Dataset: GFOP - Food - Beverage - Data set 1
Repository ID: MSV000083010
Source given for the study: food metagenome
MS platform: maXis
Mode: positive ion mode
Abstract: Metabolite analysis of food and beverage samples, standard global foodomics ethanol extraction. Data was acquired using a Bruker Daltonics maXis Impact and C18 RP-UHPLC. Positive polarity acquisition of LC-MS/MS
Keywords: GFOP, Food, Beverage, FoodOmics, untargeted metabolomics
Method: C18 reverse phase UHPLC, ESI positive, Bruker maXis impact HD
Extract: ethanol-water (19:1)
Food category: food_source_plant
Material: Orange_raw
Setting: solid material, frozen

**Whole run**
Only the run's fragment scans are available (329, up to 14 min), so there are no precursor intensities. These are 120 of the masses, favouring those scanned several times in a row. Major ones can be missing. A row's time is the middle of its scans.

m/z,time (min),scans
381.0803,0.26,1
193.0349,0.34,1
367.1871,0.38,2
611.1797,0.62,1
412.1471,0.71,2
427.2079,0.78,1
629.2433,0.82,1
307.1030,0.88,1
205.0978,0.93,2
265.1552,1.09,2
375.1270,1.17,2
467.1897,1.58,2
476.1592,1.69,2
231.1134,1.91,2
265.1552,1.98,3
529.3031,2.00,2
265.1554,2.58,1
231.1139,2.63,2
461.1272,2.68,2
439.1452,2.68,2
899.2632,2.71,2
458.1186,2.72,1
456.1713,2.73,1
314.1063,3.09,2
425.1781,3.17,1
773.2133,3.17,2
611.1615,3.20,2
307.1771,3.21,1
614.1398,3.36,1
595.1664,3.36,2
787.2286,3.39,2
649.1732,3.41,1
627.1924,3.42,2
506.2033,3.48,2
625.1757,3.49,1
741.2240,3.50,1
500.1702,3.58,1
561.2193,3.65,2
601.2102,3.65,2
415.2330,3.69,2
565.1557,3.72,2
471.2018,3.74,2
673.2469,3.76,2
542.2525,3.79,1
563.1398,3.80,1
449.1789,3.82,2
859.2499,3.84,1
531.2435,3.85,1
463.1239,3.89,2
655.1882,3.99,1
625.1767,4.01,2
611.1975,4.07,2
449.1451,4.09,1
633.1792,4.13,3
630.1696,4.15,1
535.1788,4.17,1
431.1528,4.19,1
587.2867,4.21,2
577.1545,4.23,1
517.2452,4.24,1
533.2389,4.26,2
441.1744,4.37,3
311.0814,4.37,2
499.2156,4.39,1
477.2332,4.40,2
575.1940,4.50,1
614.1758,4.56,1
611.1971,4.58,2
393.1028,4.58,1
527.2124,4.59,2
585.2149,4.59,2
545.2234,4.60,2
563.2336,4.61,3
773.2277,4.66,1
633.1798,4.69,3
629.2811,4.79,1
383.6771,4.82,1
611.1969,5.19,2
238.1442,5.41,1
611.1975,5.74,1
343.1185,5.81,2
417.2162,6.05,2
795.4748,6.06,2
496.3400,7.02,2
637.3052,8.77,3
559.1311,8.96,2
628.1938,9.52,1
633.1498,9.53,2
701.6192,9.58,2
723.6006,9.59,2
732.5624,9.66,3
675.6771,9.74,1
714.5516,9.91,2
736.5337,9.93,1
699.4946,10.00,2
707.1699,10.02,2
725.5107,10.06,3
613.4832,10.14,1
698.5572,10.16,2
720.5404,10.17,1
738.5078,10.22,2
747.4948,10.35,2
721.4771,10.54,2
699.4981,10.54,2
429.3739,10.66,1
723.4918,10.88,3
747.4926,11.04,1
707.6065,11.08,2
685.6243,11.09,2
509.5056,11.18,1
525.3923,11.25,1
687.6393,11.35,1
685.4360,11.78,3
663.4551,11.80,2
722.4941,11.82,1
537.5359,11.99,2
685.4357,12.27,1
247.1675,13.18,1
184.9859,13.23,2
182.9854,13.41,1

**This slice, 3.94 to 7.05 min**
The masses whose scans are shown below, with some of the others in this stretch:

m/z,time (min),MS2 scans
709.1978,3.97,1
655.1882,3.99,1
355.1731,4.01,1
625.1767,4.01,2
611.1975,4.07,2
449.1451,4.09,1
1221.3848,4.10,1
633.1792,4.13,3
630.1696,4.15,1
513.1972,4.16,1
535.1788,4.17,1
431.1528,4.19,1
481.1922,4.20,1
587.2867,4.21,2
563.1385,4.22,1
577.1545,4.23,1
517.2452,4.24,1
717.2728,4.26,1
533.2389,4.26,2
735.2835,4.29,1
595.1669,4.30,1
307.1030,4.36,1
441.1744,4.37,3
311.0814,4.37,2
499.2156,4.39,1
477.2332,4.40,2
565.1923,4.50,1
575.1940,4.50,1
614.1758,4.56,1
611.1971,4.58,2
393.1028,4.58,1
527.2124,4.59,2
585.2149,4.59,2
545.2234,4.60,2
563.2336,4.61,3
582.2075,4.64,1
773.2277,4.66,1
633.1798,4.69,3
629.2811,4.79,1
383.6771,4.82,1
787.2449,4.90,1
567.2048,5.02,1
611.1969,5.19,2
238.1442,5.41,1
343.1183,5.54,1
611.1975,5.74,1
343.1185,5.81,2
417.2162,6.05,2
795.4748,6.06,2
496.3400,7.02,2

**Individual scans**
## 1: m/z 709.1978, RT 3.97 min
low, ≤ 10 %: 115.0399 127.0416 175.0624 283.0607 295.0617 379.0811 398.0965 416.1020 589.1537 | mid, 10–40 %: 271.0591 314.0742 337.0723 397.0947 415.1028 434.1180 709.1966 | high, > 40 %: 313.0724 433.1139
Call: Ion formula probably C32H37O18+.
Assigned peaks: 115.0399 = C5H7O3+; 283.0607 = C16H11O5+; 295.0617 = C17H11O5+; 313.0724 = C17H13O6+; 337.0723 = C19H13O6+; 379.0811 = C21H15O7+; 397.0947 = C21H17O8+; 415.1028 = C21H19O9+; 433.1139 = C21H21O10+; 589.1537 = C28H29O14+; 709.1966 = C32H37O18+ precursor

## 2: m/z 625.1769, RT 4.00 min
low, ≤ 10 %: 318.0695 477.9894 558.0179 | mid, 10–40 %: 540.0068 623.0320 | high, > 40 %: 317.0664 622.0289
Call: The ion is C28H33O16+. Some main peaks are unassigned, so the spectrum may be mixed.

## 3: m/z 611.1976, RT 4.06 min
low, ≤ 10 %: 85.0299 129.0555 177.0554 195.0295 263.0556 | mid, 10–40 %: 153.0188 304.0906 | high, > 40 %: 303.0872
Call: [M+H]+ of C28H34O15; a weak lead is Hesperidin, COc1ccc(C2CC(=O)c3c(O)cc(OC4OC(COC5OC(C)C(O)C(O)C5O)C(O)C(O)C4O)cc3O2)cc1O or something close to it. Likely class: Flavonoids.
Assigned peaks: 129.0555 = C6H9O3+; 153.0188 = C7H5O4+; 177.0554 = C10H9O3+; 195.0295 = C9H7O5+; 263.0556 = C13H11O6+; 303.0872 = C16H15O6+

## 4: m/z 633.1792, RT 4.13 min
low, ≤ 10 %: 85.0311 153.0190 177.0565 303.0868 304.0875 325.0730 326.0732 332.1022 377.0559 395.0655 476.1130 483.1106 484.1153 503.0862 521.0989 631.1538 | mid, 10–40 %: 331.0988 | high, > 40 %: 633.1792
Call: Elutes with scan 3, and the two masses fit one molecule, C28H34O15, as [M+H]+ there and [M+Na]+ here. From this scan alone: [M+Na]+ of C28H34O15; probably Neohesperidin, COc1ccc(C2CC(=O)c3c(O)cc(OC4OC(CO)C(O)C(O)C4OC4OC(C)C(O)C(O)C4O)cc3O2)cc1O or a near isomer. Likely class: Flavonoids.
Assigned peaks: 153.0190 = C7H5O4+; 303.0868 = C16H15O6+; 325.0730 = C18H13O6+; 331.0988 = C21H15O4+; 483.1106 = C19H24NaO13+; 633.1792 = C28H34NaO15+ precursor
Ranked candidates for C28H34O15 [M+Na]+: 0.10 Neohesperidin, COc1ccc(C2CC(=O)c3c(O)cc(OC4OC(CO)C(O)C(O)C4OC4OC(C)C(O)C(O)C4O)cc3O2)cc1O; 0.06 Hesperidin, COc1ccc(C2CC(=O)c3c(O)cc(OC4OC(COC5OC(C)C(O)C(O)C5O)C(O)C(O)C4O)cc3O2)cc1O; 0.06 COc1cc(C2CC(=O)c3c(O)cc(OC4OC(CO)C(O)C(O)C4OC4OC(C)C(O)C(O)C4O)cc3O2)ccc1O; 0.06 COc1ccc(C=CC(=O)c2c(O)cc(OC3OC(CO)C(O)C(O)C3OC3OC(C)C(O)C(O)C3O)cc2O)cc1O; 0.04 Clematin, COc1cc(C2CC(=O)c3c(O)cc(OC4OC(COC5OC(C)C(O)C(O)C5O)C(O)C(O)C4O)cc3O2)ccc1O; 0.68 other

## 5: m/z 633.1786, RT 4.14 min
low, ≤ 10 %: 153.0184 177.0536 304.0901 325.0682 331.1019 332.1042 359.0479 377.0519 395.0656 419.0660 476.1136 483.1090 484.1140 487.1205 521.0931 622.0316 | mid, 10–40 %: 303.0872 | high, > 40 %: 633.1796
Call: Comes out with scan 3, and together they fit one molecule, C28H34O15, as [M+H]+ there and [M+Na]+ here. From this scan alone: [M+Na]+ of C28H34O15; probably Neohesperidin, COc1ccc(C2CC(=O)c3c(O)cc(OC4OC(CO)C(O)C(O)C4OC4OC(C)C(O)C(O)C4O)cc3O2)cc1O or a near isomer. Likely class: Flavonoids.
Assigned peaks: 153.0184 = C7H5O4+; 177.0536 = C8H10NaO3+; 303.0872 = C16H15O6+; 325.0682 = C16H14NaO6+; 359.0479 = C10H15O14+; 377.0519 = C17H13O10+; 487.1205 = C22H24NaO11+; 633.1796 = C28H34NaO15+ precursor
Ranked candidates for C28H34O15 [M+Na]+: 0.09 Neohesperidin, COc1ccc(C2CC(=O)c3c(O)cc(OC4OC(CO)C(O)C(O)C4OC4OC(C)C(O)C(O)C4O)cc3O2)cc1O; 0.06 Hesperidin, COc1ccc(C2CC(=O)c3c(O)cc(OC4OC(COC5OC(C)C(O)C(O)C5O)C(O)C(O)C4O)cc3O2)cc1O; 0.06 COc1cc(C2CC(=O)c3c(O)cc(OC4OC(CO)C(O)C(O)C4OC4OC(C)C(O)C(O)C4O)cc3O2)ccc1O; 0.06 COc1ccc(C=CC(=O)c2c(O)cc(OC3OC(CO)C(O)C(O)C3OC3OC(C)C(O)C(O)C3O)cc2O)cc1O; 0.04 Clematin, COc1cc(C2CC(=O)c3c(O)cc(OC4OC(COC5OC(C)C(O)C(O)C5O)C(O)C(O)C4O)cc3O2)ccc1O; 0.69 other

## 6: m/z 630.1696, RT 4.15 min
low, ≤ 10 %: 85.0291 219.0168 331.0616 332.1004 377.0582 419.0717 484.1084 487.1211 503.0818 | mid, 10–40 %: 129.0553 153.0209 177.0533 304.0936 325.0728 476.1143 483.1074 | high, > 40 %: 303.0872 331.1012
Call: By mass alone: 129.0553 C6H9O3+, 85.0291 C4H5O2+.

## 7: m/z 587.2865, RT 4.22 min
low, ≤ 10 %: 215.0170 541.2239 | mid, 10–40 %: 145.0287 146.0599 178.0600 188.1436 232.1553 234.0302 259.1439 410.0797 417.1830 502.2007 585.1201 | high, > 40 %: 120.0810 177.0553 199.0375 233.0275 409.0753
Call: Ion C33H39N4O6+, likely [M+H]+ of C33H38N4O6; structure open. Likely class: Carboxylic acids and derivatives. A better scan would help confirm this.
Assigned peaks: 120.0810 = C8H10N+; 145.0287 = C9H5O2+; 146.0599 = C9H8NO+; 177.0553 = C10H9O3+; 188.1436 = C13H18N+; 232.1553 = C11H22NO4+; 259.1439 = C15H19N2O2+; 417.1830 = C25H25N2O4+; 502.2007 = C28H28N3O6+

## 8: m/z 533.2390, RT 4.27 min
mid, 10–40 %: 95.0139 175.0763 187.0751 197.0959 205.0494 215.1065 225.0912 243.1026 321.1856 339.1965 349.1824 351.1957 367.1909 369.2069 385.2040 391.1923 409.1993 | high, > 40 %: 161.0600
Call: [M+H]+ of C28H36O10; a weak lead is Nomilinic acid, CC(=O)OC(CC(=O)O)C1(C)C(C(C)(C)O)CC(=O)C2(C)C1CCC1(C)C(c3ccoc3)OC(=O)C3OC312 or something close to it.
Assigned peaks: 95.0139 = C5H3O2+; 161.0600 = C10H9O2+; 175.0763 = C11H11O2+; 187.0751 = C12H11O2+; 197.0959 = C14H13O+; 205.0494 = C11H9O4+; 215.1065 = C14H15O2+; 225.0912 = C15H13O2+; 243.1026 = C15H15O3+; 321.1856 = C22H25O2+; 339.1965 = C22H27O3+; 349.1824 = C23H25O3+; 351.1957 = C23H27O3+; 367.1909 = C23H27O4+; 369.2069 = C23H29O4+; 385.2040 = C23H29O5+; 391.1923 = C25H27O4+
Ranked candidates for C28H36O10 [M+H]+: 0.46 Nomilinic acid, CC(=O)OC(CC(=O)O)C1(C)C(C(C)(C)O)CC(=O)C2(C)C1CCC1(C)C(c3ccoc3)OC(=O)C3OC312; 0.06 CC(=O)OC(C)(C)C1C(=O)CC2(C)C(CCC3(C)C(c4ccoc4)OC(=O)C4OC432)C1(C)C(O)CC(=O)O; 0.05 CC(=O)OC1CC2C(C)(C)OC(=O)CC(O)C2(C)C2C(O)CC3(C)C(c4ccoc4)OC(=O)C4OC43C12C; 0.43 other

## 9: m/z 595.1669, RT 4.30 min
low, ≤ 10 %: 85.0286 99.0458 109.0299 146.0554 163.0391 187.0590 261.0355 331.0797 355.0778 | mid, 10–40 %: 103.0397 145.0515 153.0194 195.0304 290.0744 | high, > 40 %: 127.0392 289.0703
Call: The ion is C27H31O15+. Likely class: Flavonoids.
Assigned peaks: 85.0286 = C4H5O2+; 103.0397 = C4H7O3+; 127.0392 = C6H7O3+; 153.0194 = C7H5O4+; 163.0391 = C9H7O3+; 195.0304 = C9H7O5+; 289.0703 = C15H13O6+

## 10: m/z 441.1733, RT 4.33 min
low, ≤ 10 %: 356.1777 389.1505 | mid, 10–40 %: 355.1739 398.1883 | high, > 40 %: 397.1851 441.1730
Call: Ion C19H30NaO10+, likely [M+Na]+ of C19H30O10; structure open.
Assigned peaks: 355.1739 = C16H28NaO7+; 397.1851 = C18H30NaO8+; 441.1730 = C19H30NaO10+ precursor

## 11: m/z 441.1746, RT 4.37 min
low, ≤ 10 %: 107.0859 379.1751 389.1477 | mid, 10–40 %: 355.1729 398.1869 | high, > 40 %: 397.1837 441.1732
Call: Ion C19H30NaO10+, likely [M+Na]+ of C19H30O10; structure open.
Assigned peaks: 107.0859 = C8H11+; 355.1729 = C16H28NaO7+; 379.1751 = C18H28NaO7+; 389.1477 = C17H25O10+; 397.1837 = C18H30NaO8+; 441.1732 = C19H30NaO10+ precursor

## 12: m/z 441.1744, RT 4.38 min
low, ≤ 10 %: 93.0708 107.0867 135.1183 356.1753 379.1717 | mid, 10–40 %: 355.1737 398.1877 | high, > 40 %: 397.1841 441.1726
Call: Ion C19H30NaO10+, likely [M+Na]+ of C19H30O10; structure open.
Assigned peaks: 93.0708 = C7H9+; 107.0867 = C8H11+; 355.1737 = C16H28NaO7+; 397.1841 = C18H30NaO8+; 441.1726 = C19H30NaO10+ precursor

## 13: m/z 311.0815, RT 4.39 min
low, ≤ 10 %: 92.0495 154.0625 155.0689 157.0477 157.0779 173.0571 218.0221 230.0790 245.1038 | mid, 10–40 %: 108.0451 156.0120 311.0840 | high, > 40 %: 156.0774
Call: Likely Sulfadimethoxine, COc1cc(NS(=O)(=O)c2ccc(N)cc2)nc(OC)n1 (C12H14N4O4S, [M+H]+). Likely class: Benzene and substituted derivatives.
Assigned peaks: 92.0495 = C6H6N+ from *c1ccc(N)cc1; 108.0451 = C6H6NO+; 154.0625 = C6H8N3O2+ from *Nc1cc(OC)nc(OC)n1; 156.0120 = C6H6NO2S+ from *S(=O)(=O)c1ccc(N)cc1; 156.0774 = C6H10N3O2+ from *Nc1cc(OC)nc(OC)n1; 173.0571 = C6H9N2O4+; 245.1038 = C12H13N4O2+; 311.0840 = C12H15N4O4S+ precursor
Ranked candidates for C12H14N4O4S [M+H]+: 0.78 Sulfadimethoxine, COc1cc(NS(=O)(=O)c2ccc(N)cc2)nc(OC)n1; 0.09 sulphamoprine, COc1cc(OC)nc(NS(=O)(=O)c2ccc(N)cc2)n1; 0.05 Sulfadoxine, COc1ncnc(NS(=O)(=O)c2ccc(N)cc2)c1OC; 0.08 other

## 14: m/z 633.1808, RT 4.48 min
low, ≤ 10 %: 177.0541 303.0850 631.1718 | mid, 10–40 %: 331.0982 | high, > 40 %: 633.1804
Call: [M+Na]+ of C28H34O15; probably Hesperidin, COc1ccc(C2CC(=O)c3c(O)cc(OC4OC(COC5OC(C)C(O)C(O)C5O)C(O)C(O)C4O)cc3O2)cc1O or a near isomer.
Assigned peaks: 303.0850 = C14H16NaO6+; 331.0982 = C21H15O4+; 633.1804 = C28H34NaO15+ precursor
Ranked candidates for C28H34O15 [M+Na]+: 0.44 Hesperidin, COc1ccc(C2CC(=O)c3c(O)cc(OC4OC(COC5OC(C)C(O)C(O)C5O)C(O)C(O)C4O)cc3O2)cc1O; 0.03 Clematin, COc1cc(C2CC(=O)c3c(O)cc(OC4OC(COC5OC(C)C(O)C(O)C5O)C(O)C(O)C4O)cc3O2)ccc1O; 0.53 other

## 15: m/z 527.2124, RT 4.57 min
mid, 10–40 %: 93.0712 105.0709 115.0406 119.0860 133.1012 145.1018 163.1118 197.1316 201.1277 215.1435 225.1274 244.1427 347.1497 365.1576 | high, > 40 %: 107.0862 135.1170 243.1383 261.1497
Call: Ion formula probably C25H35O12+.
Assigned peaks: 105.0709 = C8H9+; 107.0862 = C8H11+; 119.0860 = C9H11+; 133.1012 = C10H13+; 135.1170 = C10H15+; 145.1018 = C11H13+; 163.1118 = C11H15O+; 201.1277 = C14H17O+; 215.1435 = C15H19O+; 225.1274 = C16H17O+; 243.1383 = C16H19O2+; 261.1497 = C16H21O3+; 347.1497 = C19H23O6+

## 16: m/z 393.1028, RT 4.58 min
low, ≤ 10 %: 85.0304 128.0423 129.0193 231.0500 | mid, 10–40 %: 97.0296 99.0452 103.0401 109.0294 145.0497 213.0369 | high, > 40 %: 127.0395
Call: The ion is C15H21O12+.
Assigned peaks: 97.0296 = C5H5O2+; 99.0452 = C5H7O2+; 103.0401 = C4H7O3+; 109.0294 = C6H5O2+; 127.0395 = C6H7O3+; 129.0193 = C5H5O4+; 145.0497 = C6H9O4+; 231.0500 = C9H11O7+

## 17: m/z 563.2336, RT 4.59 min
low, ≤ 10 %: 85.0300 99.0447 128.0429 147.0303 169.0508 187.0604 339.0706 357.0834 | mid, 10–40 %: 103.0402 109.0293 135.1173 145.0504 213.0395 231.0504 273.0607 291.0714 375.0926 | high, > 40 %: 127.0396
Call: Ion C25H39O14+, likely [M+H]+ of C25H38O14; structure open.
Assigned peaks: 99.0447 = C5H7O2+; 103.0402 = C4H7O3+; 109.0293 = C6H5O2+; 127.0396 = C6H7O3+; 135.1173 = C10H15+; 145.0504 = C6H9O4+; 147.0303 = C5H7O5+; 169.0508 = C8H9O4+; 187.0604 = C8H11O5+; 213.0395 = C9H9O6+; 231.0504 = C9H11O7+; 273.0607 = C11H13O8+; 291.0714 = C11H15O9+; 357.0834 = C15H17O10+; 375.0926 = C15H19O11+

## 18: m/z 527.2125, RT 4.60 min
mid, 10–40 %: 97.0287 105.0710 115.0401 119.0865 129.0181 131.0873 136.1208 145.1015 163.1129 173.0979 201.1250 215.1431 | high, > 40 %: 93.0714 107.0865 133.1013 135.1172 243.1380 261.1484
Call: Ion formula probably C25H35O12+.
Assigned peaks: 97.0287 = C5H5O2+; 105.0710 = C8H9+; 107.0865 = C8H11+; 115.0401 = C5H7O3+; 119.0865 = C9H11+; 129.0181 = C5H5O4+; 133.1013 = C10H13+; 135.1172 = C10H15+; 145.1015 = C11H13+; 163.1129 = C11H15O+; 215.1431 = C15H19O+; 243.1380 = C16H19O2+; 261.1484 = C16H21O3+

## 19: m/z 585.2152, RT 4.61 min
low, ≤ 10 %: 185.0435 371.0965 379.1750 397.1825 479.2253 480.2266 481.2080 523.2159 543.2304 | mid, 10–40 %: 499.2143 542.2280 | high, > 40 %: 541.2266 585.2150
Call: Appears at about the same time as scan 17, and the two masses fit one molecule, C25H38O14, as [M+H]+ there and [M+Na]+ here. The ion is then C25H38NaO14+.
Assigned peaks: 185.0435 = C6H10NaO5+; 397.1825 = C18H30NaO8+; 479.2253 = C23H36NaO9+; 499.2143 = C22H36NaO11+; 523.2159 = C24H36NaO11+; 541.2266 = C24H38NaO12+; 585.2150 = C25H38NaO14+ precursor

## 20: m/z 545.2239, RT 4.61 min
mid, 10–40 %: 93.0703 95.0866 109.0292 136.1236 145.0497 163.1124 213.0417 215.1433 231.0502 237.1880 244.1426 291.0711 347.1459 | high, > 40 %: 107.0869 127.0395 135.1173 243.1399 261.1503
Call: Ion C25H37O13+, likely [M+H]+ of C25H36O13; structure open.
Assigned peaks: 93.0703 = C7H9+; 95.0866 = C7H11+; 107.0869 = C8H11+; 109.0292 = C6H5O2+; 127.0395 = C6H7O3+; 135.1173 = C10H15+; 145.0497 = C6H9O4+; 163.1124 = C11H15O+; 215.1433 = C15H19O+; 231.0502 = C9H11O7+; 243.1399 = C16H19O2+; 261.1503 = C16H21O3+; 291.0711 = C11H15O9+

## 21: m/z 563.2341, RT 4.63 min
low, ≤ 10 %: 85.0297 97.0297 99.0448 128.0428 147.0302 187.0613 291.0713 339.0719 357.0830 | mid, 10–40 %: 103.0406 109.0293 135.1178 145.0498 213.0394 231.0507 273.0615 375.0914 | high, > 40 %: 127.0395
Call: Ion C25H39O14+, likely [M+H]+ of C25H38O14; structure open.
Assigned peaks: 99.0448 = C5H7O2+; 109.0293 = C6H5O2+; 127.0395 = C6H7O3+; 135.1178 = C10H15+; 145.0498 = C6H9O4+; 147.0302 = C5H7O5+; 187.0613 = C8H11O5+; 213.0394 = C9H9O6+; 231.0507 = C9H11O7+; 273.0615 = C11H13O8+; 291.0713 = C11H15O9+; 357.0830 = C15H17O10+; 375.0914 = C15H19O11+

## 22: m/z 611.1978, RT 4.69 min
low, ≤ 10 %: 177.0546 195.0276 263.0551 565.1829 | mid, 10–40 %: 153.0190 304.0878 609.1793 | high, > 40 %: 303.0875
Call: [M+H]+ of C28H34O15; a weak lead is Hesperidin, COc1ccc(C2CC(=O)c3c(O)cc(OC4OC(COC5OC(C)C(O)C(O)C5O)C(O)C(O)C4O)cc3O2)cc1O or something close to it. Likely class: Flavonoids.
Assigned peaks: 153.0190 = C7H5O4+; 177.0546 = C10H9O3+; 263.0551 = C13H11O6+; 303.0875 = C16H15O6+; 304.0878 = C23H12O+•

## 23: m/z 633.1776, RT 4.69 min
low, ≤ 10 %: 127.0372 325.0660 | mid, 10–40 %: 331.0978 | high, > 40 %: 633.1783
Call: [M+Na]+ of C28H34O15; probably Hesperidin, COc1ccc(C2CC(=O)c3c(O)cc(OC4OC(COC5OC(C)C(O)C(O)C5O)C(O)C(O)C4O)cc3O2)cc1O or a near isomer.
Assigned peaks: 127.0372 = C4H8NaO3+; 331.0978 = C21H15O4+; 633.1783 = C28H34NaO15+ precursor
Ranked candidates for C28H34O15 [M+Na]+: 0.38 Hesperidin, COc1ccc(C2CC(=O)c3c(O)cc(OC4OC(COC5OC(C)C(O)C(O)C5O)C(O)C(O)C4O)cc3O2)cc1O; 0.09 Neohesperidin, COc1ccc(C2CC(=O)c3c(O)cc(OC4OC(CO)C(O)C(O)C4OC4OC(C)C(O)C(O)C4O)cc3O2)cc1O; 0.04 Clematin, COc1cc(C2CC(=O)c3c(O)cc(OC4OC(COC5OC(C)C(O)C(O)C5O)C(O)C(O)C4O)cc3O2)ccc1O; 0.04 COc1ccc(C2CC(=O)c3c(O)cc(OC4OC(C)C(O)C(O)C4OC4OC(CO)C(O)C(O)C4O)cc3O2)cc1O; 0.03 COc1ccc(C2CC(=O)c3c(O)cc(O)cc3O2)cc1OC1OC(COC2OC(C)C(O)C(O)C2O)C(O)C(O)C1O; 0.42 other

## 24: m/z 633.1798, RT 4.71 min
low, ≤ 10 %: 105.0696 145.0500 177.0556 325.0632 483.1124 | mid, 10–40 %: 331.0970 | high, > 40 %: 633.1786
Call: [M+Na]+ of C28H34O15; probably Hesperidin, COc1ccc(C2CC(=O)c3c(O)cc(OC4OC(COC5OC(C)C(O)C(O)C5O)C(O)C(O)C4O)cc3O2)cc1O or a near isomer. Likely class: Flavonoids.
Assigned peaks: 105.0696 = C8H9+; 145.0500 = C6H9O4+; 177.0556 = C10H9O3+; 633.1786 = C28H34NaO15+ precursor
Ranked candidates for C28H34O15 [M+Na]+: 0.48 Hesperidin, COc1ccc(C2CC(=O)c3c(O)cc(OC4OC(COC5OC(C)C(O)C(O)C5O)C(O)C(O)C4O)cc3O2)cc1O; 0.05 COc1cc(O)cc(C2CC(=O)c3c(O)cc(OC4OC(CO)C(O)C(O)C4OC4OC(C)C(O)C(O)C4O)cc3O2)c1; 0.04 COc1ccc(C2CC(=O)c3c(O)cc(OC4OCC(O)(COC5OC(C)C(O)C(O)C5O)C(O)C4O)cc3O2)cc1O; 0.03 Neohesperidin, COc1ccc(C2CC(=O)c3c(O)cc(OC4OC(CO)C(O)C(O)C4OC4OC(C)C(O)C(O)C4O)cc3O2)cc1O; 0.03 COc1ccc(C2CC(=O)c3c(O)cc(OC4OC(C(O)C5OC(C)C(O)C(O)C5O)C(O)C(O)C4O)cc3O2)cc1O; 0.37 other

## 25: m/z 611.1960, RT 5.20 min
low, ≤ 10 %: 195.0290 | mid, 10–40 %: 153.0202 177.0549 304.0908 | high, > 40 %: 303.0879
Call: [M+H]+ of C28H34O15; a weak lead is Hesperidin, COc1ccc(C2CC(=O)c3c(O)cc(OC4OC(COC5OC(C)C(O)C(O)C5O)C(O)C(O)C4O)cc3O2)cc1O or something close to it. Likely class: Flavonoids.
Assigned peaks: 177.0549 = C10H9O3+; 195.0290 = C9H7O5+; 303.0879 = C16H15O6+

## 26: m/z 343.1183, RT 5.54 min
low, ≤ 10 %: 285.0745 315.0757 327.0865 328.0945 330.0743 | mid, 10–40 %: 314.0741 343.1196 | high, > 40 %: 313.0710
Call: [M+H]+ of C19H18O6: 6-Demethoxytangeretin, COc1ccc(-c2cc(=O)c3c(OC)cc(OC)c(OC)c3o2)cc1, or an isomer much like it. Likely class: Flavonoids.
Assigned peaks: 313.0710 = C17H13O6+; 327.0865 = C18H15O6+; 343.1196 = C19H19O6+ precursor
Ranked candidates for C19H18O6 [M+H]+: 0.26 6-Demethoxytangeretin, COc1ccc(-c2cc(=O)c3c(OC)cc(OC)c(OC)c3o2)cc1; 0.08 Scutellarein tetramethyl ether, COc1ccc(-c2cc(=O)c3c(OC)c(OC)c(OC)cc3o2)cc1; 0.66 other

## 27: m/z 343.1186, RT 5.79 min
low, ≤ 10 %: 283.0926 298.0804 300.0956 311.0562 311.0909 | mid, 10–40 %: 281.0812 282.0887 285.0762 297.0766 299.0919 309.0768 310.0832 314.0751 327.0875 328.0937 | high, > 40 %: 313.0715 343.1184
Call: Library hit: Scutellarein tetramethyl ether; C19H18O6; [M+H]+; COc1ccc(-c2cc(=O)c3c(OC)c(OC)c(OC)cc3o2)cc1. Class: Phenylpropanoids and polyketides / Flavonoids.
Assigned peaks: 281.0812 = C17H13O4+; 282.0887 = C17H14O4+•; 285.0762 = C16H13O5+; 297.0766 = C17H13O5+; 299.0919 = C17H15O5+; 309.0768 = C18H13O5+; 310.0832 = C18H14O5+•; 311.0909 = C18H15O5+; 313.0715 = C17H13O6+; 327.0875 = C18H15O6+; 328.0937 = C18H16O6+•; 343.1184 = C19H19O6+ precursor

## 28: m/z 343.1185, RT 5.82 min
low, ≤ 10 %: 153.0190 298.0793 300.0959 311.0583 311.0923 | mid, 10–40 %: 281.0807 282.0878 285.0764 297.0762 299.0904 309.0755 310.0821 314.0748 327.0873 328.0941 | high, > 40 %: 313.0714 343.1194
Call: Neutral formula C19H18O6 ([M+H]+); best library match Scutellarein tetramethyl ether, SMILES COc1ccc(-c2cc(=O)c3c(OC)c(OC)c(OC)cc3o2)cc1. (Phenylpropanoids and polyketides > Flavonoids).
Assigned peaks: 153.0190 = C7H5O4+; 281.0807 = C17H13O4+; 285.0764 = C16H13O5+; 297.0762 = C17H13O5+; 309.0755 = C18H13O5+; 311.0923 = C18H15O5+; 313.0714 = C17H13O6+; 327.0873 = C18H15O6+; 328.0941 = C18H16O6+•; 343.1194 = C19H19O6+ precursor

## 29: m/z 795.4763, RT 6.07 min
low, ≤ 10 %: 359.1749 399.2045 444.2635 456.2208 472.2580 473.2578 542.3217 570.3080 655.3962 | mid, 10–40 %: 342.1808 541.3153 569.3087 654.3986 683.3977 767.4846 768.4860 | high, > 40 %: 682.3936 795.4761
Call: Ion C41H63N8O8+, likely [M+H]+ of C41H62N8O8; structure open. Likely class: Carboxylic acids and derivatives.
Assigned peaks: 472.2580 = C24H34N5O5+; 682.3936 = C35H52N7O7+; 767.4846 = C40H63N8O7+; 795.4761 = C41H63N8O8+ precursor
Ranked candidates for C41H62N8O8 [M+H]+: 0.20 CC(C)CC1N=C(O)C(CC(C)C)N=C(O)C(CC(C)C)N=C(O)CN=C(O)CN=C(O)C(Cc2ccccc2)N=C(O)C2CCCN2C(=O)C2CCCN2C1=O; 0.05 CCC(C)C1N=C(O)C(CC(C)C)N=C(O)C(CC(C)C)N=C(O)CN=C(O)CN=C(O)C(Cc2ccccc2)N=C(O)C2CCCN2C(=O)C2CCCN2C1=O (in silico); 0.05 CCC(C)C1N=C(O)C(CC(C)C)N=C(O)CN=C(O)CN=C(O)C(Cc2ccccc2)N=C(O)C2CCCN2C(=O)C2CCCN2C(=O)C(CC(C)C)N=C1O (in silico); 0.03 CCC(C)C1N=C(O)CN=C(O)CN=C(O)C(Cc2ccccc2)N=C(O)C2CCCN2C(=O)C2CCCN2C(=O)C(CC(C)C)N=C(O)C(CC(C)C)N=C1O (in silico); 0.67 other

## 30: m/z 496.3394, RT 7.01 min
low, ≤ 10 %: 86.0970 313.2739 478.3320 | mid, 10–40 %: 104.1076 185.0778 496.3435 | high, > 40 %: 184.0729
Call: Lipid: LPC 16:0 (C24H50NO7P, [M+H]+).
Assigned peaks: 86.0970 = C5H12N+; 104.1076 = C5H14NO+; 184.0729 = C5H15NO4P+; 313.2739 = C19H37O3+; 478.3320 = C24H49NO6P+; 496.3435 = C24H51NO7P+ precursor

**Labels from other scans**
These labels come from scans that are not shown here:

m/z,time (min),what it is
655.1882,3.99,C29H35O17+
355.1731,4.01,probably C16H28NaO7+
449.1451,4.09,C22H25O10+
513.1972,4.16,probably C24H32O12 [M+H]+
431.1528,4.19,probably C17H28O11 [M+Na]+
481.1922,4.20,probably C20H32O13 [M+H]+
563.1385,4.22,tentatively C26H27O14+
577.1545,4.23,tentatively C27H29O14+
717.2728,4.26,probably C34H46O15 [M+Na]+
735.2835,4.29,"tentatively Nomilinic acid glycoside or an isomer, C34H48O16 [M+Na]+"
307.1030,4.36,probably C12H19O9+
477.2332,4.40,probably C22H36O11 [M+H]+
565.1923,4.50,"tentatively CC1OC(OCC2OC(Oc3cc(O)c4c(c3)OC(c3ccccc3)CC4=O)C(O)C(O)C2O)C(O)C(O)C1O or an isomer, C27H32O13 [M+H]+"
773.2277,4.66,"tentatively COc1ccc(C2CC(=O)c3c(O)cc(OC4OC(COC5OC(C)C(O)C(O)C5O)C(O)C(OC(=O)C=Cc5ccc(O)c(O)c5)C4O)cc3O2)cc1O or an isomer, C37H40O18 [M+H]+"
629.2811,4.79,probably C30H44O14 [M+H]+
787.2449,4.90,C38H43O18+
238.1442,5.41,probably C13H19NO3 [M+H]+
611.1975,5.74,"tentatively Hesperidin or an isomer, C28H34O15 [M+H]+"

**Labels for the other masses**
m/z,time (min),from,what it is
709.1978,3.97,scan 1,tentatively C32H37O18+
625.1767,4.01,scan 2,probably C28H33O16+ (the spectrum may be mixed)
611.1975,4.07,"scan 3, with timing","tentatively Hesperidin or an isomer, C28H34O15 [M+H]+, though it may just be [M+H]+ of the molecule that gives 633.1792 (likely Neohesperidin or an isomer)"
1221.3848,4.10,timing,probably [2M+H]+ of the molecule that gives 633.1792 (likely Neohesperidin or an isomer)
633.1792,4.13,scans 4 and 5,"likely Neohesperidin or an isomer, C28H34O15 [M+Na]+"
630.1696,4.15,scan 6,not assigned
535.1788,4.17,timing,probably [M+Na]+ of the molecule that gives 513.1972 (C24H32O12)
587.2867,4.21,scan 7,probably C33H38N4O6 [M+H]+
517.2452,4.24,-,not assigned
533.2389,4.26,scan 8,"tentatively Nomilinic acid or an isomer, C28H36O10 [M+H]+"
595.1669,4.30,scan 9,C27H31O15+
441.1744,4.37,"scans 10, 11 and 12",probably C19H30O10 [M+Na]+
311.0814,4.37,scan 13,"likely Sulfadimethoxine, C12H14N4O4S [M+H]+, often an added standard"
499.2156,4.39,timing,probably [M+Na]+ of the molecule that gives 477.2332 (C22H36O11)
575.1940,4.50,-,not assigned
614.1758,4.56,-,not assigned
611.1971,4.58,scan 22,"tentatively Hesperidin or an isomer, C28H34O15 [M+H]+"
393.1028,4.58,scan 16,C15H21O12+
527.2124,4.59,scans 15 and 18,tentatively C25H35O12+
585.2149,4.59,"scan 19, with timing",probably [M+Na]+ of the molecule that gives 563.2336 (C25H38O14)
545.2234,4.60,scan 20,probably C25H36O13 [M+H]+
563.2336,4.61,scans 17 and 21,probably C25H38O14 [M+H]+
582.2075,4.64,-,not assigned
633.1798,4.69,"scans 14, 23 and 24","likely Hesperidin or an isomer, C28H34O15 [M+Na]+"
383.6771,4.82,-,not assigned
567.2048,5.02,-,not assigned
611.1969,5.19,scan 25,"tentatively Hesperidin or an isomer, C28H34O15 [M+H]+"
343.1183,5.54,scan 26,"6-Demethoxytangeretin or an isomer, C19H18O6 [M+H]+"
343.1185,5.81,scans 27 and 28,"putatively Scutellarein tetramethyl ether, C19H18O6 [M+H]+"
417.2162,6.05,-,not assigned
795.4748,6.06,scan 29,probably C41H62N8O8 [M+H]+
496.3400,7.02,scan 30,"LPC 16:0, C24H50NO7P [M+H]+"

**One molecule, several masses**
- At 4.13 min, 2 masses probably come from one molecule, likely Neohesperidin or an isomer (C28H34O15): 633.1792 [M+Na]+ and 1221.3848 [2M+H]+.
- At 4.16 min, 2 masses probably come from one molecule, C24H32O12: 513.1972 [M+H]+ and 535.1788 [M+Na]+.
- At 4.40 min, 2 masses probably come from one molecule, C22H36O11: 477.2332 [M+H]+ and 499.2156 [M+Na]+.
- At 4.61 min, 2 masses probably come from one molecule, C25H38O14: 563.2336 [M+H]+ and 585.2149 [M+Na]+.